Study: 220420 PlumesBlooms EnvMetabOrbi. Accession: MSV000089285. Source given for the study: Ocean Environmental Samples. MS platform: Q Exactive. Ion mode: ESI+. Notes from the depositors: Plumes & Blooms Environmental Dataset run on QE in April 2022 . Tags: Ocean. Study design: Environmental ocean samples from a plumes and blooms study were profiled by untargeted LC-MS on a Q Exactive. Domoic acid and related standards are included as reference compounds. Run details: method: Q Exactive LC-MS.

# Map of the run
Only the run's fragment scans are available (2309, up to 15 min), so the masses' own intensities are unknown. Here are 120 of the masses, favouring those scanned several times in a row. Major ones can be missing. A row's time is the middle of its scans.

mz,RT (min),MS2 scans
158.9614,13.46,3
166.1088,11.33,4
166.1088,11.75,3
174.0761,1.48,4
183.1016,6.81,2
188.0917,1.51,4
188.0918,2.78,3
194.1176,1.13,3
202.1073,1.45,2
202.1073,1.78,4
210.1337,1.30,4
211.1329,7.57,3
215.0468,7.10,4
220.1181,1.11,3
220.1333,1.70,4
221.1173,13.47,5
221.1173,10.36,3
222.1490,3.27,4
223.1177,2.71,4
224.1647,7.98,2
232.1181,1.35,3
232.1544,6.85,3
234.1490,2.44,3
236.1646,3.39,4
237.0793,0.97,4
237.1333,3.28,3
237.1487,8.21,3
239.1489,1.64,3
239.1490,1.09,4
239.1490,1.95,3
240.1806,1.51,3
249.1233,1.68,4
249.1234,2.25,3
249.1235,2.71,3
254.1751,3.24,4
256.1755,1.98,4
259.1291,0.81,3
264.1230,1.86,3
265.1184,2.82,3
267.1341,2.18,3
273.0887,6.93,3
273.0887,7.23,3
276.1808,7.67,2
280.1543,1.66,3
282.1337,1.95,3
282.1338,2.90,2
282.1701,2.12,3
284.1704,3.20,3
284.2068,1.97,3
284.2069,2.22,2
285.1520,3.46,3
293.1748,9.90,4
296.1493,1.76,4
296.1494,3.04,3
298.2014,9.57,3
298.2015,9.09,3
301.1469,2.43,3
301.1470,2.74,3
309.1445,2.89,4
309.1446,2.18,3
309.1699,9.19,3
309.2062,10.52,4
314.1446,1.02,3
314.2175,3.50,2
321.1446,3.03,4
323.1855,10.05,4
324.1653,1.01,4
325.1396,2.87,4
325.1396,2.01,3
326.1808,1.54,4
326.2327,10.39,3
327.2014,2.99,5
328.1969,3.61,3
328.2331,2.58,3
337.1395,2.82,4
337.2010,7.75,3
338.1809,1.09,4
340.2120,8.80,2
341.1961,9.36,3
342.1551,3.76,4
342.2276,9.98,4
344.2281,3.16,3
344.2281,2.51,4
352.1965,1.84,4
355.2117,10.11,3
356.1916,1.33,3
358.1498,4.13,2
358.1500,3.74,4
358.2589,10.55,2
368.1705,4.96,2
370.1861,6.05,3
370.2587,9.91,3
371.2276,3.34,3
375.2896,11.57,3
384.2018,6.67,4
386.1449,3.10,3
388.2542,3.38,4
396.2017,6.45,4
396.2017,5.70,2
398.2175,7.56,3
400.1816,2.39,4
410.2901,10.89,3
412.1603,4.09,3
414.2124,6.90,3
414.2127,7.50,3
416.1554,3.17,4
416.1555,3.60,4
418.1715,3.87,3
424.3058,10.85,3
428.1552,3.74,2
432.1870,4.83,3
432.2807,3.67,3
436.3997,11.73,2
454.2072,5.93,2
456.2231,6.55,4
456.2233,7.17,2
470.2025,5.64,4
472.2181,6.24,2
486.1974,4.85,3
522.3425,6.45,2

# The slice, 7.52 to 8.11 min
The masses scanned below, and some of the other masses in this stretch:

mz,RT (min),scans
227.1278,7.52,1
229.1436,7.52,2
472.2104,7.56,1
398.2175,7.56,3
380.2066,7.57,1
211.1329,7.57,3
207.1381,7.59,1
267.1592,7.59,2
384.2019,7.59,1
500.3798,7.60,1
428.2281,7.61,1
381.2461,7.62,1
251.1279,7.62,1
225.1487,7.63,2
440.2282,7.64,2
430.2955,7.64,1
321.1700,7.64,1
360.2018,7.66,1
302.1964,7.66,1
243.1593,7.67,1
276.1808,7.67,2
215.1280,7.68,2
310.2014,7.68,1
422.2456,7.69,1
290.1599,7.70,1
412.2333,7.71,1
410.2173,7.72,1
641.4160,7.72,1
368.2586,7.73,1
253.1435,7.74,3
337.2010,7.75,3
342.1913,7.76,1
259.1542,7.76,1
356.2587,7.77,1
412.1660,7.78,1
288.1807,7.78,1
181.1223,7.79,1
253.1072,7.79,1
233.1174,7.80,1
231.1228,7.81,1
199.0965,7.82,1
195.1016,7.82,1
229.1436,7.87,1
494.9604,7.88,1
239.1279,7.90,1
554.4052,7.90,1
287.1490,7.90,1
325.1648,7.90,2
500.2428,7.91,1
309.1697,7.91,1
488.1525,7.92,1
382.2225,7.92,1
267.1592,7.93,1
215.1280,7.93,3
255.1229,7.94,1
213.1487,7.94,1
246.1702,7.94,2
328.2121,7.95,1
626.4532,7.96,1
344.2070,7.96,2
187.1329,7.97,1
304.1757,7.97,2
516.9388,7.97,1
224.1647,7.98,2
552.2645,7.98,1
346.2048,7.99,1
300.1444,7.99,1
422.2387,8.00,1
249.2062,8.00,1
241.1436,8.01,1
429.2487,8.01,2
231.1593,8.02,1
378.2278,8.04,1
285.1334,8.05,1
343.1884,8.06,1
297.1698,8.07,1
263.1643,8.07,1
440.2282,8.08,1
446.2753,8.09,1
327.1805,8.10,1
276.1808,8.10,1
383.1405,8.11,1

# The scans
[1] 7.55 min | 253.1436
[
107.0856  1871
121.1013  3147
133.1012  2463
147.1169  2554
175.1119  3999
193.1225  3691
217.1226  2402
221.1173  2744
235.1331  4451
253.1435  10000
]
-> Ion C14H21O4+, likely [M+H]+ of C14H20O4; structure open. Estimated probability 0.78.
Annotated peaks: 107.0856: C8H11+; 121.1013: C9H13+; 133.1012: C10H13+; 147.1169: C11H15+; 175.1119: C12H15O+ (C2H6O3 lost); 193.1225: C12H17O2+ (C2H4O2 lost); 217.1226: C14H17O2+ (2 H2O lost); 221.1173: C13H17O3+ (CH4O lost); 235.1331: C14H19O3+ (H2O lost); 253.1435: C14H21O4+ precursor

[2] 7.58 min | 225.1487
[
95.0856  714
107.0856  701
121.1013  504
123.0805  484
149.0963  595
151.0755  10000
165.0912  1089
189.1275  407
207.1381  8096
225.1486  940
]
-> Ion C13H21O3+, likely [M+H]+ of C13H20O3; structure open. Estimated probability 0.76.
Annotated peaks: 95.0856: C7H11+; 107.0856: C8H11+; 121.1013: C9H13+; 123.0805: C8H11O+; 149.0963: C10H13O+ (C3H8O2 lost); 151.0755: C9H11O2+ (C4H10O lost); 165.0912: C10H13O2+ (C3H8O lost); 189.1275: C13H17O+ (2 H2O lost); 207.1381: C13H19O2+ (H2O lost); 225.1486: C13H21O3+ precursor

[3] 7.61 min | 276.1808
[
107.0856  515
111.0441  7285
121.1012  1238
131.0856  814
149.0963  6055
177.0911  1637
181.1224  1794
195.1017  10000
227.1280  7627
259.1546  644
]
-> The ion is C13H26NO5+. Estimated probability 1.00. Likely class: Fatty Acyls.
Annotated peaks: 107.0856: C8H11+; 111.0441: C6H7O2+; 121.1012: C9H13+; 131.0856: C10H11+; 149.0963: C10H13O+; 177.0911: C11H13O2+; 181.1224: C11H17O2+; 195.1017: C11H15O3+; 227.1280: C12H19O4+; 259.1546: C13H23O5+ (NH3 lost)

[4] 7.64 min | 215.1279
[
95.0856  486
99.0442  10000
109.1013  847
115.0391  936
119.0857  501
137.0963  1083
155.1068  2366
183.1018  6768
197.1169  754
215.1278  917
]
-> The ion is C11H19O4+. Estimated probability 1.00.
Annotated peaks: 95.0856: C7H11+; 99.0442: C5H7O2+; 109.1013: C8H13+; 115.0391: C5H7O3+; 119.0857: C9H11+; 137.0963: C9H13O+ (C2H6O3 lost); 155.1068: C9H15O2+ (C2H4O2 lost); 183.1018: C10H15O3+ (CH4O lost); 197.1169: C11H17O3+ (H2O lost); 215.1278: C11H19O4+ precursor

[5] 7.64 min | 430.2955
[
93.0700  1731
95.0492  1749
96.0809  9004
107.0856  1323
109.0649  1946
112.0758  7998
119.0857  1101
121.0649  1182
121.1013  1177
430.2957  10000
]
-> The ion is C26H40NO4+. Estimated probability 1.00.
Annotated peaks: 93.0700: C7H9+; 95.0492: C6H7O+; 96.0809: C6H10N+; 107.0856: C8H11+; 109.0649: C7H9O+; 112.0758: C6H10NO+; 119.0857: C9H11+; 121.0649: C8H9O+; 121.1013: C9H13+; 430.2957: C26H40NO4+ precursor

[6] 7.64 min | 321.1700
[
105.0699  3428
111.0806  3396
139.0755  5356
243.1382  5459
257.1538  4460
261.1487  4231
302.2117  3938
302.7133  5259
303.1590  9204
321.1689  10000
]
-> The ion is C18H25O5+. Estimated probability 1.00.
Annotated peaks: 105.0699: C8H9+; 111.0806: C7H11O+; 139.0755: C8H11O2+; 243.1382: C16H19O2+ (C2H6O3 lost); 257.1538: C17H21O2+ (CH2O2 + H2O lost); 261.1487: C16H21O3+ (C2H4O2 lost); 303.1590: C18H23O4+ (H2O lost); 321.1689: C18H25O5+ precursor

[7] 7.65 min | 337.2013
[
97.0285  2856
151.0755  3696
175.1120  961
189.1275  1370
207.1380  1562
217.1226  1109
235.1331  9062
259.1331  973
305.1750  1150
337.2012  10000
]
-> The ion is C19H29O5+. Estimated probability 0.99.
Annotated peaks: 97.0285: C5H5O2+; 151.0755: C9H11O2+; 175.1120: C12H15O+; 189.1275: C13H17O+; 207.1380: C13H19O2+; 217.1226: C14H17O2+; 235.1331: C14H19O3+; 259.1331: C16H19O3+; 305.1750: C18H25O4+ (CH4O lost); 337.2012: C19H29O5+ precursor

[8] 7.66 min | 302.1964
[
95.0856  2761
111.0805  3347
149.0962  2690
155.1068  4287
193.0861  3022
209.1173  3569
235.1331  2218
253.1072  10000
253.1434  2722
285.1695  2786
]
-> Ion formula probably C15H28NO5+. Estimated probability 0.81.
Annotated peaks: 95.0856: C7H11+; 111.0805: C7H11O+; 149.0962: C10H13O+; 155.1068: C9H15O2+; 209.1173: C12H17O3+; 235.1331: C14H19O3+; 253.1434: C14H21O4+; 285.1695: C15H25O5+ (NH3 lost)

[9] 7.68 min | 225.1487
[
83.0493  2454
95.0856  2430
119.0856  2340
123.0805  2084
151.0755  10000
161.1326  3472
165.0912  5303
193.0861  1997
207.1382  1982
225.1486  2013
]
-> The ion is C13H21O3+. Estimated probability 1.00.
Annotated peaks: 83.0493: C5H7O+; 95.0856: C7H11+; 119.0856: C9H11+; 123.0805: C8H11O+; 151.0755: C9H11O2+ (C4H10O lost); 161.1326: C12H17+ (CH2O2 + H2O lost); 165.0912: C10H13O2+ (C3H8O lost); 207.1382: C13H19O2+ (H2O lost); 225.1486: C13H21O3+ precursor

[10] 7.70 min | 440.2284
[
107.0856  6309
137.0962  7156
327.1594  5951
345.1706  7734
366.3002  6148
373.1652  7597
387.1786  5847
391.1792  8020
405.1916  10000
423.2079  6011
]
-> The ion is C22H34NO8+. Estimated probability 1.00.
Annotated peaks: 107.0856: C8H11+; 137.0962: C9H13O+; 327.1594: C20H23O4+; 345.1706: C20H25O5+; 373.1652: C21H25O6+; 405.1916: C22H29O7+ (H2O + NH3 lost)

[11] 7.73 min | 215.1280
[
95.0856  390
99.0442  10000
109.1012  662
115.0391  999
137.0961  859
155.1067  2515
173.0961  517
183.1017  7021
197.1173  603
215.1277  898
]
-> The ion is C11H19O4+. Estimated probability 1.00.
Annotated peaks: 99.0442: C5H7O2+; 109.1012: C8H13+; 115.0391: C5H7O3+; 137.0961: C9H13O+ (C2H6O3 lost); 155.1067: C9H15O2+ (C2H4O2 lost); 183.1017: C10H15O3+ (CH4O lost); 197.1173: C11H17O3+ (H2O lost); 215.1277: C11H19O4+ precursor

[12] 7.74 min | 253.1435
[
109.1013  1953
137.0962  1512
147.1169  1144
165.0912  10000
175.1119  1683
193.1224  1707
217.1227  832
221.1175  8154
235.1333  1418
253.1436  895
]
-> The ion is C14H21O4+. Estimated probability 1.00.
Annotated peaks: 109.1013: C8H13+; 137.0962: C9H13O+; 147.1169: C11H15+; 165.0912: C10H13O2+ (C4H8O2 lost); 175.1119: C12H15O+ (C2H6O3 lost); 193.1224: C12H17O2+ (C2H4O2 lost); 217.1227: C14H17O2+ (2 H2O lost); 221.1175: C13H17O3+ (CH4O lost); 235.1333: C14H19O3+ (H2O lost); 253.1436: C14H21O4+ precursor

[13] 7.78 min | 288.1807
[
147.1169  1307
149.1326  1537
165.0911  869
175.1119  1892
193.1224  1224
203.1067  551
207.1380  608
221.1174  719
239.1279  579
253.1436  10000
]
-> The ion is C14H26NO5+. Estimated probability 1.00.
Annotated peaks: 147.1169: C11H15+; 149.1326: C11H17+; 175.1119: C12H15O+; 193.1224: C12H17O2+; 203.1067: C13H15O2+; 207.1380: C13H19O2+; 221.1174: C13H17O3+; 239.1279: C13H19O4+; 253.1436: C14H21O4+ (H2O + NH3 lost)

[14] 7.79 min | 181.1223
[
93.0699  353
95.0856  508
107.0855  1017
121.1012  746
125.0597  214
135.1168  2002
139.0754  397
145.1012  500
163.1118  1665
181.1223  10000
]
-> Level 2: Dihydroactinidiolide | C11H16O2 | [M+H]+ | CC1(C)CCCC2(C)OC(=O)C=C12.
Annotated peaks: 93.0699: C7H9+ (C4H8O2 lost); 95.0856: C7H11+ (C4H6O2 lost); 107.0855: C8H11+ (C3H6O2 lost); 121.1012: C9H13+ (C2H4O2 lost); 125.0597: C7H9O2+ (C4H8 lost); 135.1168: C10H15+ (CH2O2 lost); 139.0754: C8H11O2+ (C3H6 lost); 145.1012: C11H13+ (2 H2O lost); 163.1118: C11H15O+ (H2O lost); 181.1223: C11H17O2+ precursor

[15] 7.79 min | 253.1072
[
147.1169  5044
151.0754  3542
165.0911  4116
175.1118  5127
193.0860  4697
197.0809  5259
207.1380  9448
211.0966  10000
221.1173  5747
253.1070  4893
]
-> The ion is C13H17O5+. Estimated probability 1.00.
Annotated peaks: 147.1169: C11H15+; 151.0754: C9H11O2+; 165.0911: C10H13O2+ (C3H4O3 lost); 175.1118: C12H15O+ (CH2O4 lost); 193.0860: C11H13O3+ (C2H4O2 lost); 197.0809: C10H13O4+ (C3H4O lost); 211.0966: C11H15O4+ (C2H2O lost); 253.1070: C13H17O5+ precursor

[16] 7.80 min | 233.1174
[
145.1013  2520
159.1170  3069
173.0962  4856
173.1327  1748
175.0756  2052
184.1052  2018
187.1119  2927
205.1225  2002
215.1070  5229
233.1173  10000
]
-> The ion is C14H17O3+. Estimated probability 1.00.
Annotated peaks: 145.1013: C11H13+ (C3H4O3 lost); 159.1170: C12H15+ (C2H2O3 lost); 173.0962: C12H13O+ (C2H4O2 lost); 175.0756: C11H11O2+ (C3H6O lost); 187.1119: C13H15O+ (CH2O2 lost); 205.1225: C13H17O2+ (CO lost); 215.1070: C14H15O2+ (H2O lost); 233.1173: C14H17O3+ precursor

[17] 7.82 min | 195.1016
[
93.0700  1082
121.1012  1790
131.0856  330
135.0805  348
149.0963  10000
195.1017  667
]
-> The ion is C11H15O3+. Estimated probability 1.00.
Annotated peaks: 93.0700: C7H9+; 121.1012: C9H13+ (C2H2O3 lost); 149.0963: C10H13O+ (CH2O2 lost); 195.1017: C11H15O3+ precursor

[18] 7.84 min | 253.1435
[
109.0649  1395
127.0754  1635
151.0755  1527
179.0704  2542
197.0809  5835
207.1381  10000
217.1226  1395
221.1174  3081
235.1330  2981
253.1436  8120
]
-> The ion is C14H21O4+. Estimated probability 1.00.
Annotated peaks: 109.0649: C7H9O+; 127.0754: C7H11O2+; 151.0755: C9H11O2+; 179.0704: C10H11O3+ (C4H10O lost); 197.0809: C10H13O4+ (C4H8 lost); 207.1381: C13H19O2+ (CH2O2 lost); 217.1226: C14H17O2+ (2 H2O lost); 221.1174: C13H17O3+ (CH4O lost); 235.1330: C14H19O3+ (H2O lost); 253.1436: C14H21O4+ precursor

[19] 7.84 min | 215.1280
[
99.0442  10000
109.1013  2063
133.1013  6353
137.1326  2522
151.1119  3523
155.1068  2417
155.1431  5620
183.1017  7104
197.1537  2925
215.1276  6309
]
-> The ion is C11H19O4+. Estimated probability 0.99.
Annotated peaks: 99.0442: C5H7O2+; 109.1013: C8H13+; 133.1013: C10H13+; 137.1326: C10H17+ (CH2O4 lost); 151.1119: C10H15O+ (CH2O2 + H2O lost); 155.1068: C9H15O2+ (C2H4O2 lost); 183.1017: C10H15O3+ (CH4O lost); 215.1276: C11H19O4+ precursor

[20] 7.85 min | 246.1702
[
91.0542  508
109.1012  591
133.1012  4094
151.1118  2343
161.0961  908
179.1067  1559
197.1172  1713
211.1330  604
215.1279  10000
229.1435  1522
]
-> The ion is C12H24NO4+. Estimated probability 1.00.
Annotated peaks: 91.0542: C7H7+; 109.1012: C8H13+; 133.1012: C10H13+; 151.1118: C10H15O+; 161.0961: C11H13O+; 179.1067: C11H15O2+; 197.1172: C11H17O3+; 211.1330: C12H19O3+ (H2O + NH3 lost); 215.1279: C11H19O4+ (CH5N lost); 229.1435: C12H21O4+ (NH3 lost)

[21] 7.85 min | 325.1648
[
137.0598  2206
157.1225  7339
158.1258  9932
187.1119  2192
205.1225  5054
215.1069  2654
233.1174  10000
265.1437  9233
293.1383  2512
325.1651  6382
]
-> Ion C17H25O6+, likely [M+H]+ of C17H24O6; structure open. Estimated probability 0.84.
Annotated peaks: 137.0598: C8H9O2+; 157.1225: C9H17O2+; 187.1119: C13H15O+; 205.1225: C13H17O2+; 215.1069: C14H15O2+; 233.1174: C14H17O3+ (C3H8O3 lost); 265.1437: C15H21O4+ (C2H4O2 lost); 293.1383: C16H21O5+ (CH4O lost); 325.1651: C17H25O6+ precursor

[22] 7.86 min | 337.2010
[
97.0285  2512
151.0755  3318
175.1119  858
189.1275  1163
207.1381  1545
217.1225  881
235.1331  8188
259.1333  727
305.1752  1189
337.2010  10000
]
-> The ion is C19H29O5+. Estimated probability 0.99.
Annotated peaks: 97.0285: C5H5O2+; 151.0755: C9H11O2+; 175.1119: C12H15O+; 189.1275: C13H17O+; 207.1381: C13H19O2+; 217.1225: C14H17O2+; 235.1331: C14H19O3+; 259.1333: C16H19O3+; 305.1752: C18H25O4+ (CH4O lost); 337.2010: C19H29O5+ precursor

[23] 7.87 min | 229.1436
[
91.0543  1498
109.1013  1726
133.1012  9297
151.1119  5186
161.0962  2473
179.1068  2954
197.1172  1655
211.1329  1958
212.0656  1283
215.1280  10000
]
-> The ion is C12H21O4+. Estimated probability 1.00.
Annotated peaks: 91.0543: C7H7+; 109.1013: C8H13+; 133.1012: C10H13+; 151.1119: C10H15O+ (C2H6O3 lost); 161.0962: C11H13O+; 179.1068: C11H15O2+; 197.1172: C11H17O3+ (CH4O lost); 211.1329: C12H19O3+ (H2O lost); 215.1280: C11H19O4+ (CH2 lost)

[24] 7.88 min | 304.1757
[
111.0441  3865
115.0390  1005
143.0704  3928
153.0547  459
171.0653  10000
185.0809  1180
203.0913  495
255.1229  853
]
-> Ion C14H26NO6+, likely [M+NH4]+ of C14H22O6; structure open. Estimated probability 0.99.
Annotated peaks: 111.0441: C6H7O2+; 115.0390: C5H7O3+; 143.0704: C7H11O3+; 153.0547: C8H9O3+; 171.0653: C8H11O4+; 185.0809: C9H13O4+; 203.0913: C9H15O5+; 255.1229: C13H19O5+

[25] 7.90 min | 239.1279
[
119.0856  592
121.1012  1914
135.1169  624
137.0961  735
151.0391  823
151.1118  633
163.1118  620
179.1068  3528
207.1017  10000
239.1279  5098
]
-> The ion is C13H19O4+. Estimated probability 1.00.
Annotated peaks: 119.0856: C9H11+; 121.1012: C9H13+; 135.1169: C10H15+; 137.0961: C9H13O+; 151.0391: C8H7O3+ (C5H12O lost); 151.1118: C10H15O+ (C3H4O3 lost); 163.1118: C11H15O+ (C2H4O3 lost); 179.1068: C11H15O2+ (C2H4O2 lost); 207.1017: C12H15O3+ (CH4O lost); 239.1279: C13H19O4+ precursor

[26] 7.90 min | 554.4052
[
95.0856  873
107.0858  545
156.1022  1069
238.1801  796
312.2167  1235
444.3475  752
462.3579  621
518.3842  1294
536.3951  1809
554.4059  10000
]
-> Ion C31H56NO7+, likely [M+H]+ of C31H55NO7; structure open. Estimated probability 0.86.
Annotated peaks: 95.0856: C7H11+; 107.0858: C8H11+; 156.1022: C8H14NO2+; 238.1801: C14H24NO2+; 312.2167: C17H30NO4+; 444.3475: C28H46NO3+; 462.3579: C28H48NO4+ (C3H8O3 lost); 518.3842: C31H52NO5+ (2 H2O lost); 536.3951: C31H54NO6+ (H2O lost); 554.4059: C31H56NO7+ precursor

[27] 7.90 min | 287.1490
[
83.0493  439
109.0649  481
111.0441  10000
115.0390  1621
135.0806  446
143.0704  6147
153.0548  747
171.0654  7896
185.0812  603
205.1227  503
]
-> Appears at about the same time as scan 24, and the two masses fit one molecule, C14H22O6, as [M+NH4]+ there and [M+H]+ here. [M+H]+ of C14H22O6; a weak lead is CCC(C)(C(=O)CC1C(=O)OC(C)(O)C1C)C(=O)OC or something close to it. Estimated probability 0.56.
Annotated peaks: 83.0493: C5H7O+; 109.0649: C7H9O+; 111.0441: C6H7O2+; 115.0390: C5H7O3+; 135.0806: C9H11O+; 143.0704: C7H11O3+; 153.0548: C8H9O3+; 171.0654: C8H11O4+; 185.0812: C9H13O4+; 205.1227: C13H17O2+

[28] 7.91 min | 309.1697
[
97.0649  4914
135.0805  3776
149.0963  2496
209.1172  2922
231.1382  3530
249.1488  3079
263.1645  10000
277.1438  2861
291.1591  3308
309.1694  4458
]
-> The ion is C17H25O5+. Estimated probability 1.00.
Annotated peaks: 97.0649: C6H9O+; 135.0805: C9H11O+; 149.0963: C10H13O+; 209.1172: C12H17O3+; 231.1382: C15H19O2+ (C2H6O3 lost); 249.1488: C15H21O3+ (C2H4O2 lost); 263.1645: C16H23O3+ (CH2O2 lost); 277.1438: C16H21O4+ (CH4O lost); 291.1591: C17H23O4+ (H2O lost); 309.1694: C17H25O5+ precursor

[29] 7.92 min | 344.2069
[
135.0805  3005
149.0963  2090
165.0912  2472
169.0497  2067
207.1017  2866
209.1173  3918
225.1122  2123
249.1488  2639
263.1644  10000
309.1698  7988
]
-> Ion C17H30NO6+, likely [M+NH4]+ of C17H26O6; structure open. Estimated probability 0.98.
Annotated peaks: 135.0805: C9H11O+; 149.0963: C10H13O+; 165.0912: C10H13O2+; 169.0497: C8H9O4+; 209.1173: C12H17O3+; 225.1122: C12H17O4+; 249.1488: C15H21O3+; 263.1644: C16H23O3+; 309.1698: C17H25O5+ (H2O + NH3 lost)

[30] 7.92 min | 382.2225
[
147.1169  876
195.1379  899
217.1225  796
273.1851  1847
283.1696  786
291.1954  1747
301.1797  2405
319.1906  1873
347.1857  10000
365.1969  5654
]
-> Ion C20H32NO6+, likely [M+NH4]+ of C20H28O6; structure open. Estimated probability 1.00.
Annotated peaks: 147.1169: C11H15+; 195.1379: C12H19O2+; 217.1225: C14H17O2+; 273.1851: C18H25O2+; 283.1696: C19H23O2+; 291.1954: C18H27O3+ (C2H5NO3 lost); 301.1797: C19H25O3+; 319.1906: C19H27O4+ (CH5NO2 lost); 347.1857: C20H27O5+ (H2O + NH3 lost); 365.1969: C20H29O6+ (NH3 lost)

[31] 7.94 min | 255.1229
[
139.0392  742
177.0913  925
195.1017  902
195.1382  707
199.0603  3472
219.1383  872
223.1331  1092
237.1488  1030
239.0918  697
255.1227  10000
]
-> Ion formula probably C13H19O5+. Estimated probability 0.61.
Annotated peaks: 139.0392: C7H7O3+; 177.0913: C11H13O2+ (C2H6O3 lost); 195.1017: C11H15O3+ (C2H4O2 lost); 199.0603: C9H11O5+ (C4H8 lost); 239.0918: C12H15O5+ (CH4 lost); 255.1227: C13H19O5+ precursor

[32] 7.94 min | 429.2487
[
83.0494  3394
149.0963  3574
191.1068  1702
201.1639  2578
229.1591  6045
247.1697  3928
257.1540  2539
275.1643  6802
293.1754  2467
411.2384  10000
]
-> The ion is C22H37O8+. Estimated probability 0.99.
Annotated peaks: 83.0494: C5H7O+; 149.0963: C10H13O+; 191.1068: C12H15O2+; 201.1639: C15H21+; 229.1591: C16H21O+; 247.1697: C16H23O2+; 293.1754: C17H25O4+; 411.2384: C22H35O7+ (H2O lost)

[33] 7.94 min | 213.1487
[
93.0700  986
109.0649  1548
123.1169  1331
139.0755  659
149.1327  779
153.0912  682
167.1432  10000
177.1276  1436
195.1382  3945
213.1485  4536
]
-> Ion C12H21O3+, likely [M+H]+ of C12H20O3; structure open. Estimated probability 0.95.
Annotated peaks: 93.0700: C7H9+; 109.0649: C7H9O+; 123.1169: C9H15+ (C3H6O3 lost); 139.0755: C8H11O2+ (C4H10O lost); 149.1327: C11H17+ (CH2O2 + H2O lost); 153.0912: C9H13O2+ (C3H8O lost); 167.1432: C11H19O+ (CH2O2 lost); 177.1276: C12H17O+ (2 H2O lost); 195.1382: C12H19O2+ (H2O lost); 213.1485: C12H21O3+ precursor

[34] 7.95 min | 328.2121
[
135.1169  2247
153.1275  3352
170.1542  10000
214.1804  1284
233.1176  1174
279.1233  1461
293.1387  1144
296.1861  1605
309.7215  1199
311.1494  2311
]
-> The ion is C17H30NO5+. Estimated probability 1.00.
Annotated peaks: 135.1169: C10H15+; 153.1275: C10H17O+; 170.1542: C10H20NO+; 214.1804: C12H24NO2+; 233.1176: C14H17O3+; 296.1861: C16H26NO4+ (CH4O lost)

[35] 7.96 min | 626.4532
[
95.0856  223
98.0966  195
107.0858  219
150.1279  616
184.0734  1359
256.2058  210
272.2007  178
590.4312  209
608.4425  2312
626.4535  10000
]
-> The ion is best explained as C37H60N3O5+.
Annotated peaks: 95.0856: C7H11+; 98.0966: C6H12N+; 107.0858: C8H11+; 150.1279: C10H16N+; 256.2058: C18H26N+; 272.2007: C18H26NO+; 590.4312: C37H56N3O3+ (2 H2O lost); 608.4425: C37H58N3O4+ (H2O lost); 626.4535: C37H60N3O5+ precursor

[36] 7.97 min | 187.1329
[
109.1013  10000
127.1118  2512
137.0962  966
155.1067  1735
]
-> The ion is C10H19O3+. Estimated probability 0.99.
Annotated peaks: 109.1013: C8H13+ (C2H6O3 lost); 127.1118: C8H15O+ (C2H4O2 lost); 137.0962: C9H13O+; 155.1067: C9H15O2+ (CH4O lost)

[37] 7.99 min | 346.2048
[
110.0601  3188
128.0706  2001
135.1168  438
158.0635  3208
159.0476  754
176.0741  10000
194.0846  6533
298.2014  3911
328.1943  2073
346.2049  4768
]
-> Ion formula probably C17H32NO4S+. Estimated probability 0.87.
Annotated peaks: 110.0601: C6H8NO+; 128.0706: C6H10NO2+; 135.1168: C10H15+; 158.0635: C7H12NOS+; 159.0476: C7H11O2S+; 176.0741: C7H14NO2S+; 194.0846: C7H16NO3S+; 298.2014: C16H28NO4+ (CH4S lost); 328.1943: C17H30NO3S+ (H2O lost); 346.2049: C17H32NO4S+ precursor

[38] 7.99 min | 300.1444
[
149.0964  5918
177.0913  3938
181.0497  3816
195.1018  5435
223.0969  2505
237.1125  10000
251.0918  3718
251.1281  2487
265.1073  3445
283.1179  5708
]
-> Ion C14H22NO6+, likely [M+NH4]+ of C14H18O6; structure open. Estimated probability 0.99.
Annotated peaks: 149.0964: C10H13O+; 177.0913: C11H13O2+; 181.0497: C9H9O4+; 195.1018: C11H15O3+; 223.0969: C12H15O4+ (C2H7NO2 lost); 237.1125: C13H17O4+ (CH5NO2 lost); 251.0918: C13H15O5+; 265.1073: C14H17O5+ (H2O + NH3 lost); 283.1179: C14H19O6+ (NH3 lost)

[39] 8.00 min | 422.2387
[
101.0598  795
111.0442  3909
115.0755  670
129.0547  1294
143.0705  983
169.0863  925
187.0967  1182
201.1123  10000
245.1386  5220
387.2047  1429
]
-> Ion C19H36NO9+, likely [M+NH4]+ of C19H32O9; structure open. Estimated probability 0.98.
Annotated peaks: 101.0598: C5H9O2+; 111.0442: C6H7O2+; 115.0755: C6H11O2+; 129.0547: C6H9O3+; 143.0705: C7H11O3+; 169.0863: C9H13O3+; 187.0967: C9H15O4+; 201.1123: C10H17O4+; 245.1386: C12H21O5+

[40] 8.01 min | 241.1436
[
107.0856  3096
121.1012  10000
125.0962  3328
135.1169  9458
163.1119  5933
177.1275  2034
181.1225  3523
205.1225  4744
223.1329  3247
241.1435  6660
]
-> Ion C13H21O4+, likely [M+H]+ of C13H20O4; structure open. Estimated probability 0.96.
Annotated peaks: 107.0856: C8H11+; 121.1012: C9H13+; 125.0962: C8H13O+; 135.1169: C10H15+; 163.1119: C11H15O+ (C2H6O3 lost); 177.1275: C12H17O+ (CH2O2 + H2O lost); 181.1225: C11H17O2+ (C2H4O2 lost); 205.1225: C13H17O2+ (2 H2O lost); 223.1329: C13H19O3+ (H2O lost); 241.1435: C13H21O4+ precursor

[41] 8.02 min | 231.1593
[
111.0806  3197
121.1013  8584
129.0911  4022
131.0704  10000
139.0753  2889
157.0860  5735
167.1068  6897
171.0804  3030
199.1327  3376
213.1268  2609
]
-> The ion is C12H23O4+. Estimated probability 0.98.
Annotated peaks: 111.0806: C7H11O+; 121.1013: C9H13+; 129.0911: C7H13O2+; 131.0704: C6H11O3+; 157.0860: C8H13O3+ (C4H10O lost); 167.1068: C10H15O2+; 199.1327: C11H19O3+ (CH4O lost)

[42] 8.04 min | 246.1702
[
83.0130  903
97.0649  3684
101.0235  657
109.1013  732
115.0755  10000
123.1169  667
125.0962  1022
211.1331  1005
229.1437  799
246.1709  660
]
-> The ion is C12H24NO4+. Estimated probability 1.00.
Annotated peaks: 83.0130: C4H3O2+; 97.0649: C6H9O+; 101.0235: C4H5O3+; 109.1013: C8H13+; 115.0755: C6H11O2+; 123.1169: C9H15+; 125.0962: C8H13O+; 211.1331: C12H19O3+ (H2O + NH3 lost); 229.1437: C12H21O4+ (NH3 lost); 246.1709: C12H24NO4+ precursor

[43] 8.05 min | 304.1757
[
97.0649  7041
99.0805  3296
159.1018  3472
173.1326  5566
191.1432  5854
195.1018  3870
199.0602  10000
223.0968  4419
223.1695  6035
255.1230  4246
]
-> Elutes with scan 27, and together they fit one molecule, C14H22O6, as [M+H]+ there and [M+NH4]+ here. So this ion is probably C14H26NO6+.
Annotated peaks: 97.0649: C6H9O+; 99.0805: C6H11O+; 159.1018: C8H15O3+; 173.1326: C13H17+; 191.1432: C13H19O+; 195.1018: C11H15O3+; 223.0968: C12H15O4+; 255.1230: C13H19O5+

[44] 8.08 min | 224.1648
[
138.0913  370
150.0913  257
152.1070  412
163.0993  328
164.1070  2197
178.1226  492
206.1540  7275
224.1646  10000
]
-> Ion C13H22NO2+, likely [M+H]+ of C13H21NO2; structure open. Estimated probability 0.86.
Annotated peaks: 138.0913: C8H12NO+ (C5H10O lost); 152.1070: C9H14NO+ (C4H8O lost); 164.1070: C10H14NO+ (C3H8O lost); 178.1226: C11H16NO+ (C2H6O lost); 206.1540: C13H20NO+ (H2O lost); 224.1646: C13H22NO2+ precursor

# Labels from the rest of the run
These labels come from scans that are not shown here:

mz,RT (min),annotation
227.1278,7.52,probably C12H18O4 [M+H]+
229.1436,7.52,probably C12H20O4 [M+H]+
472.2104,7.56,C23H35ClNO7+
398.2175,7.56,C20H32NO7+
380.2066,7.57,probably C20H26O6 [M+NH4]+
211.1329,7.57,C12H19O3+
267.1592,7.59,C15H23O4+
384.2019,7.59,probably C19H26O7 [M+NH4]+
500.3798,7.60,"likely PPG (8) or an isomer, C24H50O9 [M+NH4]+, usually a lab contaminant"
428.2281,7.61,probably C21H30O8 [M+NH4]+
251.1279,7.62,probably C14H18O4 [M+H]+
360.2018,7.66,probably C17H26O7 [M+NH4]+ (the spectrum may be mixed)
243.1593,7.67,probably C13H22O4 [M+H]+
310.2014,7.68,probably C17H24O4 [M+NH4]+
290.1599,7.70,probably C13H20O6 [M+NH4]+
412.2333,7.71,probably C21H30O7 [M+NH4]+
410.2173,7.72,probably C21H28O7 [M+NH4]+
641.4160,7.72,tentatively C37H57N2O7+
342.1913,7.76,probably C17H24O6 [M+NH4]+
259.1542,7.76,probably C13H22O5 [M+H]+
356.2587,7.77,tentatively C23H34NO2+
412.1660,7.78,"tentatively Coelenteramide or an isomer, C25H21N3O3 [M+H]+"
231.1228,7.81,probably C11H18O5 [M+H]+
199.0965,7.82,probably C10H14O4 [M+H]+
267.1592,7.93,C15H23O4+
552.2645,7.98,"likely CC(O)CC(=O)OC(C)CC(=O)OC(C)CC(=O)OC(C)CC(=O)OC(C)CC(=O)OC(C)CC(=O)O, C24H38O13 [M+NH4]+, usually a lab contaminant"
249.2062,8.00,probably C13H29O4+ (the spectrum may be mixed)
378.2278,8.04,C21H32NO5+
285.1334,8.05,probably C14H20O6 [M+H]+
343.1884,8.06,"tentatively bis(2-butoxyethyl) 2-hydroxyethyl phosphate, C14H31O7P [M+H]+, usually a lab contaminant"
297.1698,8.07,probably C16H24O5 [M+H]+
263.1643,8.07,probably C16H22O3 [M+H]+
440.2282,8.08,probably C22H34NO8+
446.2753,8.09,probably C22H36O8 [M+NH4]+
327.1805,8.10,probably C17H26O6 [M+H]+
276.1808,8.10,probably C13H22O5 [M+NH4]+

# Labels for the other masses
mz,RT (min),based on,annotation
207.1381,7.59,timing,probably [M+H-2H2O]+ of the molecule that gives 243.1593 (C13H22O4)
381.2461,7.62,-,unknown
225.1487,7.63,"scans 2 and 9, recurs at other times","probably C13H20O3 [M+H]+ (perhaps background, or a peak's tail)"
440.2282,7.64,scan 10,C22H34NO8+
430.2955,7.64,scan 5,C26H40NO4+
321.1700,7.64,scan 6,C18H25O5+
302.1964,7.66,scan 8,tentatively C15H28NO5+
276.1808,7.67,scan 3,C13H26NO5+
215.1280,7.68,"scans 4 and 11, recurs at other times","C11H19O4+ (perhaps background, or a peak's tail)"
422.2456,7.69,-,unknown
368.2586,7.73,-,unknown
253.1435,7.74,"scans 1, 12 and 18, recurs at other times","probably C14H20O4 [M+H]+ (perhaps background, or a peak's tail)"
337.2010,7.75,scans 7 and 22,C19H29O5+
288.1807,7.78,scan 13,C14H26NO5+
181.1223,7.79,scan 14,"putatively Dihydroactinidiolide, C11H16O2 [M+H]+"
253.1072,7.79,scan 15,C13H17O5+
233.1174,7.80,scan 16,C14H17O3+
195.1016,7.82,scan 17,C11H15O3+
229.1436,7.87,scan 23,C12H21O4+
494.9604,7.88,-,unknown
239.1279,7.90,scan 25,C13H19O4+
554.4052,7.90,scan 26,probably C31H55NO7 [M+H]+
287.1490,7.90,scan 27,"tentatively CCC(C)(C(=O)CC1C(=O)OC(C)(O)C1C)C(=O)OC or an isomer, C14H22O6 [M+H]+"
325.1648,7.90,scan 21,probably C17H24O6 [M+H]+
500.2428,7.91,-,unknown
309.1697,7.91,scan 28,C17H25O5+
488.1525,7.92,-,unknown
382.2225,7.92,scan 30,probably C20H28O6 [M+NH4]+
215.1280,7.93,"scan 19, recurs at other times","C11H19O4+ (perhaps background, or a peak's tail)"
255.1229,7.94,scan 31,tentatively C13H19O5+
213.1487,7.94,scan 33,probably C12H20O3 [M+H]+
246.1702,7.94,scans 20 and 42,C12H24NO4+
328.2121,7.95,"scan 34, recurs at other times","C17H30NO5+ (perhaps background, or a peak's tail)"
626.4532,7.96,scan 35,C37H60N3O5+
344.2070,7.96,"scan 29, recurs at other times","probably C17H26O6 [M+NH4]+ (perhaps background, or a peak's tail)"
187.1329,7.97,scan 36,C10H19O3+
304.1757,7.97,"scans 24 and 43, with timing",probably [M+NH4]+ of the molecule that gives 287.1490 (tentatively CCC(C)(C(=O)CC1C(=O)OC(C)(O)C1C)C(=O)OC or an isomer)
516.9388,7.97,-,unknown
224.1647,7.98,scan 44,probably C13H21NO2 [M+H]+
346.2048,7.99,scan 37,tentatively C17H32NO4S+
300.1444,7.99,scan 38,probably C14H18O6 [M+NH4]+
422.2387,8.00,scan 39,probably C19H32O9 [M+NH4]+
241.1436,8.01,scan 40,probably C13H20O4 [M+H]+
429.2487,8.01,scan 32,C22H37O8+
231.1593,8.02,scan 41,C12H23O4+
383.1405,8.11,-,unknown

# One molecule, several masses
- At 7.67 min, 2 masses probably come from one molecule, C13H22O4: 243.1593 [M+H]+ and 207.1381 [M+H-2H2O]+.
- At 7.90 min, 2 masses probably come from one molecule, tentatively CCC(C)(C(=O)CC1C(=O)OC(C)(O)C1C)C(=O)OC or an isomer (C14H22O6): 287.1490 [M+H]+ and 304.1757 [M+NH4]+.